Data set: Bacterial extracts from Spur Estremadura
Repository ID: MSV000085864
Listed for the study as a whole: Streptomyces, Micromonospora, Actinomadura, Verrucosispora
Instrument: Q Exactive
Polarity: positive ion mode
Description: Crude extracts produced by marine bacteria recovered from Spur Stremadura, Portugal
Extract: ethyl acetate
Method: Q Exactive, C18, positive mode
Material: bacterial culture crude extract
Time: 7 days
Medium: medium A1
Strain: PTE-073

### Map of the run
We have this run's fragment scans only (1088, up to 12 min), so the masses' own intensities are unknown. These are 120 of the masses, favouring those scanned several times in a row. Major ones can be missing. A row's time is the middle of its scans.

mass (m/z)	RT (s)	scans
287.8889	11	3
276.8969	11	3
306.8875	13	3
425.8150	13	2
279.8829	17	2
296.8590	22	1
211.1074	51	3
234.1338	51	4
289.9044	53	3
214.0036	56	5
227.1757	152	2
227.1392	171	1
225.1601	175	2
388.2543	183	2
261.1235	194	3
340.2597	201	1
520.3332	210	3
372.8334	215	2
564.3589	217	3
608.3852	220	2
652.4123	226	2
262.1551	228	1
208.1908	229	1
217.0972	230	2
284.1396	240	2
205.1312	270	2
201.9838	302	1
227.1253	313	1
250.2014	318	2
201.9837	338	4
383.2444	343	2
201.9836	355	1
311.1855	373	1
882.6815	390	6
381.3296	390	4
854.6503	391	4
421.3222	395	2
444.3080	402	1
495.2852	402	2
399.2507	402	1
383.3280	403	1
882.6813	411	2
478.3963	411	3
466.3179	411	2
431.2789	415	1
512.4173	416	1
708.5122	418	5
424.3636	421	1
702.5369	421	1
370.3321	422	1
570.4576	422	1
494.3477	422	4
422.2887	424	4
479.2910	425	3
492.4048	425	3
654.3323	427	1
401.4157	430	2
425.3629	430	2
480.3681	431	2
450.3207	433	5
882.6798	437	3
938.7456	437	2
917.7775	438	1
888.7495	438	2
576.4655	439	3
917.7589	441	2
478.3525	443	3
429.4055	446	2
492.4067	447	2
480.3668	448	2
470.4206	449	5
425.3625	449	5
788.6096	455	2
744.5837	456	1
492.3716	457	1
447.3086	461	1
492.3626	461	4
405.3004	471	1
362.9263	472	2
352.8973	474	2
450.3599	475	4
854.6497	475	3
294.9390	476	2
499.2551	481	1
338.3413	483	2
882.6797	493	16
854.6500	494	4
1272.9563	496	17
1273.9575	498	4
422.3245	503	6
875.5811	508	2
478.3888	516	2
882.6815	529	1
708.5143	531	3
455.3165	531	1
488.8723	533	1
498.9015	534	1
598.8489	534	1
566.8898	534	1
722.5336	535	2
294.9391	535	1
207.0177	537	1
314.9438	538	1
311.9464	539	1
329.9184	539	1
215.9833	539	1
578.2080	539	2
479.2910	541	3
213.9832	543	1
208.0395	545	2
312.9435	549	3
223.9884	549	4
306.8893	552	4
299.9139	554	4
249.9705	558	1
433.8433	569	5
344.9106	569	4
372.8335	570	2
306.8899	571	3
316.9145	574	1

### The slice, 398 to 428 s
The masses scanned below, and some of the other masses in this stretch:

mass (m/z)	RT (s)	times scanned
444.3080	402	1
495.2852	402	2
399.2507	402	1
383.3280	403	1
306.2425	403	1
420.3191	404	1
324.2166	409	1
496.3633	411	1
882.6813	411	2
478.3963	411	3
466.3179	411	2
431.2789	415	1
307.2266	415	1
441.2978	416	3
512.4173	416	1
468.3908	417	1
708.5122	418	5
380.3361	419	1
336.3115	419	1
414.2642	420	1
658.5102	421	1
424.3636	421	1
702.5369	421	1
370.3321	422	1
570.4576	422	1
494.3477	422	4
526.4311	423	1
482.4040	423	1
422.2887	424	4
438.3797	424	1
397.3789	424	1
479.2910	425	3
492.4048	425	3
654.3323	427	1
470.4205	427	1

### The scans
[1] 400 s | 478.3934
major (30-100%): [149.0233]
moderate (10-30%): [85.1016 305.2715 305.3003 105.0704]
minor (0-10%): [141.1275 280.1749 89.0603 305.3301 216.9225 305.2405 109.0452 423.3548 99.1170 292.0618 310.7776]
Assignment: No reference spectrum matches. No formula scored well. Low-mass fragments fit 141.1275 C9H17O+, 105.0704 C8H9+, 99.1170 C7H15+, 89.0603 C4H9O2+, 85.1016 C6H13+.

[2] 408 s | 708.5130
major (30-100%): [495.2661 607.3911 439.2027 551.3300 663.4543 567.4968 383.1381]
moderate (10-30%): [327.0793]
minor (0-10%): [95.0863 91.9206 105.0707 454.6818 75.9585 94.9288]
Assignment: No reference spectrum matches. No formula scored well. Losses from the precursor: C2H7N to 663.4543, C2H8NO4P to 567.4968. Low-mass fragments fit 105.0707 C8H9+, 95.0863 C7H11+.

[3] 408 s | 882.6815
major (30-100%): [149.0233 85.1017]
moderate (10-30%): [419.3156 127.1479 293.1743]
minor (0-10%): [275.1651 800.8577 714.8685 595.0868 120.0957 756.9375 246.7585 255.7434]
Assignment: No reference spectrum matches. No formula scored well. Low-mass fragments fit 127.1479 C9H19+, 85.1017 C6H13+.

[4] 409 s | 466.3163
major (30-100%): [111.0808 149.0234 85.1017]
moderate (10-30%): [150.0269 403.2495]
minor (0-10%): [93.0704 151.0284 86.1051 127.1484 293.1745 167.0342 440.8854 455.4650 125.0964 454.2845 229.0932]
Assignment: Ion C26H44NO6+, likely [M+NH4]+ of C26H40O6; structure open. (p = 0.70).
Fragment ions:
403.2495 C24H35O5+
293.1745 C17H25O4+
149.0234 C8H5O3+
127.1484 C9H19+
111.0808 C7H11O+
93.0704 C7H9+
85.1017 C6H13+

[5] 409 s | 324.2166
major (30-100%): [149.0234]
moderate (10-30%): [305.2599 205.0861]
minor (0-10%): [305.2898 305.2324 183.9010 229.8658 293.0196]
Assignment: Ion formula probably C18H30NO4+. (p = 0.83). Likely class: Benzene and substituted derivatives.
Fragment ions:
149.0234 C8H5O3+

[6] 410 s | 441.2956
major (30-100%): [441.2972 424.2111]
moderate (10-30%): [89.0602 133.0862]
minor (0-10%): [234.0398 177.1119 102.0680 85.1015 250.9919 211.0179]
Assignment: Ion formula probably C26H42NaO4+. This ion alone may not settle the call.

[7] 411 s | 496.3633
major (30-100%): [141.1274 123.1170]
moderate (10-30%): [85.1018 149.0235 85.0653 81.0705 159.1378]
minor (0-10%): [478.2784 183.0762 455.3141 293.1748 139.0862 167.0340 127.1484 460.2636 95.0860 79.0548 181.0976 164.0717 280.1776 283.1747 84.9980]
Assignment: Ion formula probably C28H50NO6+. (p = 0.72).
Fragment ions:
293.1748 C17H25O4+
159.1378 C9H19O2+
149.0235 C8H5O3+
141.1274 C9H17O+
123.1170 C9H15+
85.1018 C6H13+
85.0653 C5H9O+
81.0705 C6H9+

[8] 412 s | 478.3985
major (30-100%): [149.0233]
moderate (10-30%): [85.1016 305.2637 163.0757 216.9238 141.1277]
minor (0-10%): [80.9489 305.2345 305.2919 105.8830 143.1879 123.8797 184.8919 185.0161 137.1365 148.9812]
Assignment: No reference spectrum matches. No formula scored well. Low-mass fragments fit 141.1277 C9H17O+, 85.1016 C6H13+.

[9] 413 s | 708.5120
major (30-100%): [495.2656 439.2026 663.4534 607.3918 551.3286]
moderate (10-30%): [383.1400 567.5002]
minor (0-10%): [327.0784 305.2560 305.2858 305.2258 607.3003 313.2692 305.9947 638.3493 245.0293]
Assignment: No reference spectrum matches. Formula candidates: C44H71NO4P+, score 0.10. Losses from the precursor: C2H7N to 663.4534.

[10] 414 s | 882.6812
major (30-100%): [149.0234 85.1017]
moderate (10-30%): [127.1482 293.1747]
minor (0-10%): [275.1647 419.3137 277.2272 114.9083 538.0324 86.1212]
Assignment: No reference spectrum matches. No formula scored well. Low-mass fragments fit 127.1482 C9H19+, 85.1017 C6H13+.

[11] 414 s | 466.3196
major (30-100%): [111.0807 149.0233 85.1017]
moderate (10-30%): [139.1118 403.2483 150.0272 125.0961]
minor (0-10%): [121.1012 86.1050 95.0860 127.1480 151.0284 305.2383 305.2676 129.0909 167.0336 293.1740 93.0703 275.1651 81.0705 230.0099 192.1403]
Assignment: Ion formula probably C26H44NO6+. (p = 0.70).
Fragment ions:
403.2483 C24H35O5+
305.2676 C17H37O4+
167.0336 C8H7O4+
149.0233 C8H5O3+
139.1118 C9H15O+
129.0909 C7H13O2+
127.1480 C9H19+
125.0961 C8H13O+
121.1012 C9H13+
111.0807 C7H11O+
95.0860 C7H11+
85.1017 C6H13+

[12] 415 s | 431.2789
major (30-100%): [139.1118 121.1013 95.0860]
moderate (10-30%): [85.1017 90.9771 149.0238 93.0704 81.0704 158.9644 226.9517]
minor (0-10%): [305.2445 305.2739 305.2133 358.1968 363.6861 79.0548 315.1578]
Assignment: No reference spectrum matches. Formula candidates: C24H40NaO5+, score 0.18. Low-mass fragments fit 139.1118 C9H15O+, 121.1013 C9H13+, 95.0860 C7H11+, 93.0704 C7H9+, 85.1017 C6H13+, 81.0704 C6H9+.

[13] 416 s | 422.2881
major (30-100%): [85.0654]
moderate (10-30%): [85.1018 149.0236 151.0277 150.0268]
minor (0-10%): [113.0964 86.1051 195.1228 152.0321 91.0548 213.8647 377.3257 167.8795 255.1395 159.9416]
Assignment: Ion C24H40NO5+, likely [M+NH4]+ of C24H36O5; structure open. (p = 0.72).
Fragment ions:
195.1228 C8H19O5+
149.0236 C8H5O3+
113.0964 C7H13O+
91.0548 C7H7+
85.1018 C6H13+
85.0654 C5H9O+

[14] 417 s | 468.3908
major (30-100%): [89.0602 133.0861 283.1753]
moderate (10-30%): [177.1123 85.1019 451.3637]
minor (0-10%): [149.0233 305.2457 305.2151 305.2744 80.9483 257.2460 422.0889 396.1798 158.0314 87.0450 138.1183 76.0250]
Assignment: Ion C24H54NO7+, likely [M+NH4]+ of C24H50O7; structure open. (p = 0.82). Likely class: Organooxygen compounds.
Possible structures for C24H50O7 [M+NH4]+ (probability):
Hexaethylene glycol monododecyl ether, CCCCCCCCCCCCOCCOCCOCCOCCOCCOCCO: 0.38
CCCCCCCCCCC(C)OCCOCCOCCOCCOCCOCCO (in silico): 0.05
something else: 0.57
Fragment ions:
451.3637 C24H51O7+ loss of NH3
283.1753 C12H27O7+
85.1019 C6H13+

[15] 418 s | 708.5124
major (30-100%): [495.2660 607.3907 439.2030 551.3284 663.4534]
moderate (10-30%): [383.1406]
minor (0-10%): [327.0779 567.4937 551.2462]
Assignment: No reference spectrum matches. Formula candidates: C44H71NO4P+, score 0.11. Losses from the precursor: C2H7N to 663.4534.

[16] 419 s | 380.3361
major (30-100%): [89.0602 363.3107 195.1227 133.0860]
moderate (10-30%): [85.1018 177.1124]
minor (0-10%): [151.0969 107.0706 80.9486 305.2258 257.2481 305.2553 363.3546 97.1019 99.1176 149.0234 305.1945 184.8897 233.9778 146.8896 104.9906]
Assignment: Likely 3,6,9,12-Tetraoxatetracosan-1-ol, CCCCCCCCCCCCOCCOCCOCCOCCO or a close isomer (C20H42O5, [M+NH4]+). (p = 0.72). Likely class: Organooxygen compounds.
Fragment ions:
363.3107 C20H43O5+ loss of NH3
195.1227 C8H19O5+
151.0969 C6H15O4+
107.0706 C4H11O3+
85.1018 C6H13+

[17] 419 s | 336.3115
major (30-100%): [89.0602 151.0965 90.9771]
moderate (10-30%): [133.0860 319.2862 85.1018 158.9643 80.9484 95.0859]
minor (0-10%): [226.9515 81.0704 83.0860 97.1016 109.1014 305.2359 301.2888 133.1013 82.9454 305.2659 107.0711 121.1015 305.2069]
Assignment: [M+NH4]+ of C18H38O4; a weak lead is Triethylene Glycol Monododecyl Ether, CCCCCCCCCCCCOCCOCCOCCO or something close to it. (p = 0.70). Likely class: Organooxygen compounds.
Fragment ions:
319.2862 C18H39O4+ loss of NH3
151.0965 C6H15O4+
133.1013 C10H13+
109.1014 C8H13+
107.0711 C4H11O3+
97.1016 C7H13+
95.0859 C7H11+
85.1018 C6H13+
83.0860 C6H11+
81.0704 C6H9+

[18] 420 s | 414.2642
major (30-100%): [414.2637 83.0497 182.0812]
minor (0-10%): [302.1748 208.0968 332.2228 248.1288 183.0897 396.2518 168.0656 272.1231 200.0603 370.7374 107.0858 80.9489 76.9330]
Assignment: [M+H]+ of C25H35NO4; a weak lead is 10-Ketone piericidin A, CC=C(C)C(=O)C(C)C=C(C)C=CCC(C)=CCc1[nH]c(OC)c(OC)c(=O)c1C or something close to it. (p = 0.51). Likely class: Prenol lipids.
Possible structures (probability):
10-Ketone piericidin A, CC=C(C)C(=O)C(C)C=C(C)C=CCC(C)=CCc1[nH]c(OC)c(OC)c(=O)c1C as [M+H]+: 0.43
Piericidin C1, COc1nc(CC=C(C)CC=CC(C)=CC(C)C(O)C2(C)OC2C)c(C)c(O)c1OC as [M+H-H2O]+: 0.05
something else: 0.52
Fragment ions:
414.2637 precursor
396.2518 C25H34NO3+ loss of H2O
332.2228 C20H30NO3+ loss of C5H6O
302.1748 C18H24NO3+
248.1288 C14H18NO3+
208.0968 C11H14NO3+
182.0812 C9H12NO3+
83.0497 C5H7O+

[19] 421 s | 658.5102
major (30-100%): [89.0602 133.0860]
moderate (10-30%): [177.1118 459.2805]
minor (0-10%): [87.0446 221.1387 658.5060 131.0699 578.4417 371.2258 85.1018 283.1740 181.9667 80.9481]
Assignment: Ion C33H72NO11+, likely [M+NH4]+ of C33H68O11; structure open. (p = 0.78). Likely class: Organooxygen compounds.
Possible structures for C33H68O11 [M+NH4]+ (probability):
C13-Alcohol-10-ethoxylate, CCCCCCCCCCCCCOCCOCCOCCOCCOCCOCCOCCOCCOCCOCCO: 0.23
CCCCCCCCCCCC(C)OCCOCCOCCOCCOCCOCCOCCOCCOCCOCCO: 0.20
CC(C)CCCCCCCCCCOCCOCCOCCOCCOCCOCCOCCOCCOCCOCCO: 0.05
something else: 0.52
Fragment ions:
658.5060 precursor
459.2805 C20H43O11+
221.1387 C10H21O5+
177.1118 C8H17O4+
133.0860 C6H13O3+
89.0602 C4H9O2+
87.0446 C4H7O2+

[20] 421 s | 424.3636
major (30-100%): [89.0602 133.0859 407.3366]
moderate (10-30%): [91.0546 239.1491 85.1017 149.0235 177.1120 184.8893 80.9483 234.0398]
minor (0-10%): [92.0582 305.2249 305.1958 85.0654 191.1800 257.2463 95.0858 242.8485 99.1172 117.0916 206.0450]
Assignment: [M+NH4]+ of C22H46O6; a weak lead is Laureth-5, CCCCCCCCCCCCOCCOCCOCCOCCOCCO or something close to it. (p = 0.64). Likely class: Organooxygen compounds.
Fragment ions:
407.3366 C22H47O6+ loss of NH3
239.1491 C10H23O6+
191.1800 C14H23+
99.1172 C7H15+
95.0858 C7H11+
91.0546 C7H7+
85.1017 C6H13+
85.0654 C5H9O+

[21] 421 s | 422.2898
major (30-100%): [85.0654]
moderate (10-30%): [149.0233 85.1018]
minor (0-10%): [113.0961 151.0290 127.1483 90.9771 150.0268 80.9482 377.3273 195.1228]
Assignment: Ion C24H40NO5+, likely [M+NH4]+ of C24H36O5; structure open. (p = 0.73).
Fragment ions:
149.0233 C8H5O3+
113.0961 C7H13O+
85.1018 C6H13+
85.0654 C5H9O+

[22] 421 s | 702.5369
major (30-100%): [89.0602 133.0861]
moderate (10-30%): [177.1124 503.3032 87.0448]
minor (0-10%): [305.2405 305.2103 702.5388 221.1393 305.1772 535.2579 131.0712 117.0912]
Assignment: Ion C35H76NO12+, likely [M+NH4]+ of C35H72O12; structure open. (p = 0.86). Likely class: Organooxygen compounds.
Possible structures for C35H72O12 [M+NH4]+ (probability):
CCCCCCCCCCCCCOCCOCCOCCOCCOCCOCCOCCOCCOCCOCCOCCO: 0.46
CC(C)CCCCCCCCCCOCCOCCOCCOCCOCCOCCOCCOCCOCCOCCOCCO: 0.04
something else: 0.50
Fragment ions:
702.5388 precursor
305.2103 C19H29O3+
221.1393 C10H21O5+
177.1124 C8H17O4+
133.0861 C6H13O3+
89.0602 C4H9O2+
87.0448 C4H7O2+

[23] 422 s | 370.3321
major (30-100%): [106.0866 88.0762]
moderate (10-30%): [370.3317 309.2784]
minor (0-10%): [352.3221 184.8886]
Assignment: Probably FA 18:1 amide of diethanolamine, C22H43NO3, as [M+H]+. (p = 0.77).
Fragment ions:
370.3317 precursor
309.2784 C20H37O2+ loss of C2H7NO
106.0866 C4H12NO2+
88.0762 C4H10NO+

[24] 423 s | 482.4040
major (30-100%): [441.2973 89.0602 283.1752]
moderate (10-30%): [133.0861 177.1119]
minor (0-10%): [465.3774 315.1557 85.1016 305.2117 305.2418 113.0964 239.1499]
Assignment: Ion C25H56NO7+, likely [M+NH4]+ of C25H52O7; structure open. (p = 0.94). Likely class: Organooxygen compounds.
Possible structures for C25H52O7 [M+NH4]+ (probability):
CCCCCCCCCCCCCOCCOCCOCCOCCOCCOCCO: 0.22
CCCCCCCCCCCC(C)OCCOCCOCCOCCOCCOCCO (in silico): 0.06
something else: 0.72
Fragment ions:
283.1752 C12H27O7+

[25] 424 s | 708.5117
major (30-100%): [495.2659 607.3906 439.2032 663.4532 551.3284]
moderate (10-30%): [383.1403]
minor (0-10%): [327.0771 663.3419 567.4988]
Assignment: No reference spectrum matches. Formula candidates: C44H71NO4P+, score 0.10. Losses from the precursor: C2H7N to 663.4532.

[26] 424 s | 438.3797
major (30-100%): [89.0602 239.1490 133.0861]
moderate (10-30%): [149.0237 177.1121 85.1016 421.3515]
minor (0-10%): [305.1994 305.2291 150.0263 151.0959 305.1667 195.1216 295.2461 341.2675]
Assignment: Ion C23H52NO6+, likely [M+NH4]+ of C23H48O6; structure open. (p = 0.87). Likely class: Organooxygen compounds.
Possible structures for C23H48O6 [M+NH4]+ (probability):
2-[2-[2-[2-(2-tridecoxyethoxy)ethoxy]ethoxy]ethoxy]ethanol, CCCCCCCCCCCCCOCCOCCOCCOCCOCCO: 0.13
CCCCCCCCCCCC(C)OCCOCCOCCOCCOCCO (in silico): 0.08
CCCCCCCC(CCCCC)OCCOCCOCCOCCOCCO: 0.03
something else: 0.76
Fragment ions:
421.3515 C23H49O6+ loss of NH3
239.1490 C10H23O6+
151.0959 C6H15O4+
85.1016 C6H13+

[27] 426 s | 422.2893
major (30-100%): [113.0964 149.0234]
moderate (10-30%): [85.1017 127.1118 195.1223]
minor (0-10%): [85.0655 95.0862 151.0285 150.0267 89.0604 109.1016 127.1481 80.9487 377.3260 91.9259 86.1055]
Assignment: Ion formula probably C24H40NO5+. A better scan would help confirm this. (p = 0.84).
Fragment ions:
195.1223 C8H19O5+
149.0234 C8H5O3+
127.1118 C8H15O+
113.0964 C7H13O+
95.0862 C7H11+
85.1017 C6H13+
85.0655 C5H9O+

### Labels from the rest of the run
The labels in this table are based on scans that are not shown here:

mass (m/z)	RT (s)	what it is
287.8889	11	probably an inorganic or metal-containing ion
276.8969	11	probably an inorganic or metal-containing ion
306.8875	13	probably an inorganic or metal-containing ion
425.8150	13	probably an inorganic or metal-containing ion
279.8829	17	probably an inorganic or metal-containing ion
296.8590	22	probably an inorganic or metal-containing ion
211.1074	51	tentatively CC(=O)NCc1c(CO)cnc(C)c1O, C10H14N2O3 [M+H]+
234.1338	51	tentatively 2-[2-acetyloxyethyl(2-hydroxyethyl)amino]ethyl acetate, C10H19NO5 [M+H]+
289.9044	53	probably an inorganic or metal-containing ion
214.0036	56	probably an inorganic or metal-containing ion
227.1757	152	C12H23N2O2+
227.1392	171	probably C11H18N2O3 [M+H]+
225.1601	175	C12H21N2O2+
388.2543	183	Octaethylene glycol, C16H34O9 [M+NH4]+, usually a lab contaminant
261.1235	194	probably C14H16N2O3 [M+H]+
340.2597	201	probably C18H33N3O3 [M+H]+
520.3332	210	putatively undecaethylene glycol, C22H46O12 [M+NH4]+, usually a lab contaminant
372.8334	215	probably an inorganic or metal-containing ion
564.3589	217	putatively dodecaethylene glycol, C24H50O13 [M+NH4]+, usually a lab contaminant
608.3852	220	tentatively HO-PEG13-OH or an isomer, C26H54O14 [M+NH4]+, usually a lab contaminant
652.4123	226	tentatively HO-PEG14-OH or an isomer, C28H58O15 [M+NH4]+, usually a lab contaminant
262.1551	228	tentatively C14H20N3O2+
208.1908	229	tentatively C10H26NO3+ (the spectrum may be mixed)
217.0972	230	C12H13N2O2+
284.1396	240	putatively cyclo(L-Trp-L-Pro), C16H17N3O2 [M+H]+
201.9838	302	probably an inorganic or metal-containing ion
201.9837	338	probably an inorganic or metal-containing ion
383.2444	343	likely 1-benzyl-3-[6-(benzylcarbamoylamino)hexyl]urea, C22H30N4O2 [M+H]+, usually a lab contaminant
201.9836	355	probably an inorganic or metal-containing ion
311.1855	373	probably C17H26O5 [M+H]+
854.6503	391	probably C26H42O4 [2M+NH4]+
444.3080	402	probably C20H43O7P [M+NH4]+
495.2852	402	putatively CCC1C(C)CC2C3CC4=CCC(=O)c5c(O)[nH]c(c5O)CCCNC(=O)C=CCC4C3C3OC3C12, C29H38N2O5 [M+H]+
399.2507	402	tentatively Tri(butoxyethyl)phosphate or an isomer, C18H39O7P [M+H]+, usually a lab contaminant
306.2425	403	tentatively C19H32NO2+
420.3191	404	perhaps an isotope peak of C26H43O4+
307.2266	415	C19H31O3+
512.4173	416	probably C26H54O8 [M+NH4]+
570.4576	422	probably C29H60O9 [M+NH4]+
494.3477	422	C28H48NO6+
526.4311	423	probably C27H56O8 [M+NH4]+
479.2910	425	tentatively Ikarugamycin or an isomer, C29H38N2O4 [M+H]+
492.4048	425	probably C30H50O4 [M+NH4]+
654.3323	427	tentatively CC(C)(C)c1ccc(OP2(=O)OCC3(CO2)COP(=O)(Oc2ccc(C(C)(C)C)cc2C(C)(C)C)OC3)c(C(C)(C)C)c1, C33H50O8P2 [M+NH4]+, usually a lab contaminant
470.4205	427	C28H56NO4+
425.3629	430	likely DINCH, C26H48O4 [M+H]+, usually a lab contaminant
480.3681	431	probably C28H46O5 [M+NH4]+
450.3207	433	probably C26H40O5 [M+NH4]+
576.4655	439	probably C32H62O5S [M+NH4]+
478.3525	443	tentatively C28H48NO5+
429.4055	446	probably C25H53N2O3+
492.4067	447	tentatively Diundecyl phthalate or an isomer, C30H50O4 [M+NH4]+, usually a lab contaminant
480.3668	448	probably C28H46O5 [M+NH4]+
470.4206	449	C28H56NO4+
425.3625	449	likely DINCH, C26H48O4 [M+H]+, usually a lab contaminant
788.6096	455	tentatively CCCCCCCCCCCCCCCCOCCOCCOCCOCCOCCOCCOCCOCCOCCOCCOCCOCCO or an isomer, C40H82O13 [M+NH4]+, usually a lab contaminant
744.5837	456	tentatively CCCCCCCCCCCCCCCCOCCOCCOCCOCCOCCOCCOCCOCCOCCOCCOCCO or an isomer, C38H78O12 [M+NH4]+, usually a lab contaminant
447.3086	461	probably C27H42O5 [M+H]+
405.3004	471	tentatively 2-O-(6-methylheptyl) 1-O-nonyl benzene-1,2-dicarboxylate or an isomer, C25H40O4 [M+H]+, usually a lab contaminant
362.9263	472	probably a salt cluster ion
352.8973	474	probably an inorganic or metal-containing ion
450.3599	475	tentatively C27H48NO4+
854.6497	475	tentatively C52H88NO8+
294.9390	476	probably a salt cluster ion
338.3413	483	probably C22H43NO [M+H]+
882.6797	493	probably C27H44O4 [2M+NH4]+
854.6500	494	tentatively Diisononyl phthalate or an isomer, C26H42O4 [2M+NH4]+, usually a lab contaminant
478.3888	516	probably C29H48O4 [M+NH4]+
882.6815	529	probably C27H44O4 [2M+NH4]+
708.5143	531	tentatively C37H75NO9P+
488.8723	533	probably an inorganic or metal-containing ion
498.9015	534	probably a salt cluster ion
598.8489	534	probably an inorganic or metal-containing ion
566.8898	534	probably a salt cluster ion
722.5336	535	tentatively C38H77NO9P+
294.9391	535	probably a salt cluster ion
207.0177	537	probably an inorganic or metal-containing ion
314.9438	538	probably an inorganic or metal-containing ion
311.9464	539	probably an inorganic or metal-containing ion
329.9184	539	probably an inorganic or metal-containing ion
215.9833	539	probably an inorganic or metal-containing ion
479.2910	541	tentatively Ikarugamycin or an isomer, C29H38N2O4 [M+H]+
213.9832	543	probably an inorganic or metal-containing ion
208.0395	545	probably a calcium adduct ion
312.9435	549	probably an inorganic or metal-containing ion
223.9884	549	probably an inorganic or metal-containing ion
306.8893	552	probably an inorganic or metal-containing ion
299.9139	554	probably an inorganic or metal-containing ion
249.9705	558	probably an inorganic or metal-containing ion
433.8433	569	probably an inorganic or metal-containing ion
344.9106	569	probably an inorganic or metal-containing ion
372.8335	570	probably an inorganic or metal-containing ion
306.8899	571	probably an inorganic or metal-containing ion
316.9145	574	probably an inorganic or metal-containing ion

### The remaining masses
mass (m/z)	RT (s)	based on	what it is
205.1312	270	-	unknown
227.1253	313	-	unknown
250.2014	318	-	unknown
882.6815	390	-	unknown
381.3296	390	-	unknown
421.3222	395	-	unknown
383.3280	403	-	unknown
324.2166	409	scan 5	tentatively C18H30NO4+
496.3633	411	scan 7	tentatively C28H50NO6+
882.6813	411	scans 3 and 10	unknown
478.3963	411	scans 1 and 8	unknown
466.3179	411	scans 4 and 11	probably C26H40O6 [M+NH4]+
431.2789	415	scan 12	unknown
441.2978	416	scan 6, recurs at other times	tentatively C26H42NaO4+ (perhaps background, or a peak's tail)
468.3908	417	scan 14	probably C24H50O7 [M+NH4]+
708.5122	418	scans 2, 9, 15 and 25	unknown
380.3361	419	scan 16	likely 3,6,9,12-Tetraoxatetracosan-1-ol or an isomer, C20H42O5 [M+NH4]+, usually a lab contaminant
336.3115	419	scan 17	tentatively Triethylene Glycol Monododecyl Ether or an isomer, C18H38O4 [M+NH4]+, usually a lab contaminant
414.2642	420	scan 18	tentatively 10-Ketone piericidin A or an isomer, C25H35NO4 [M+H]+
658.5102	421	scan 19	probably C33H68O11 [M+NH4]+
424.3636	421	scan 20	tentatively Laureth-5 or an isomer, C22H46O6 [M+NH4]+, usually a lab contaminant
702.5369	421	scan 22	probably C35H72O12 [M+NH4]+
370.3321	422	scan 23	likely FA 18:1 amide of diethanolamine, C22H43NO3 [M+H]+, usually a lab contaminant
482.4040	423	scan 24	probably C25H52O7 [M+NH4]+
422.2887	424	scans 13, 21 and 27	probably C24H36O5 [M+NH4]+
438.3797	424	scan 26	probably C23H48O6 [M+NH4]+
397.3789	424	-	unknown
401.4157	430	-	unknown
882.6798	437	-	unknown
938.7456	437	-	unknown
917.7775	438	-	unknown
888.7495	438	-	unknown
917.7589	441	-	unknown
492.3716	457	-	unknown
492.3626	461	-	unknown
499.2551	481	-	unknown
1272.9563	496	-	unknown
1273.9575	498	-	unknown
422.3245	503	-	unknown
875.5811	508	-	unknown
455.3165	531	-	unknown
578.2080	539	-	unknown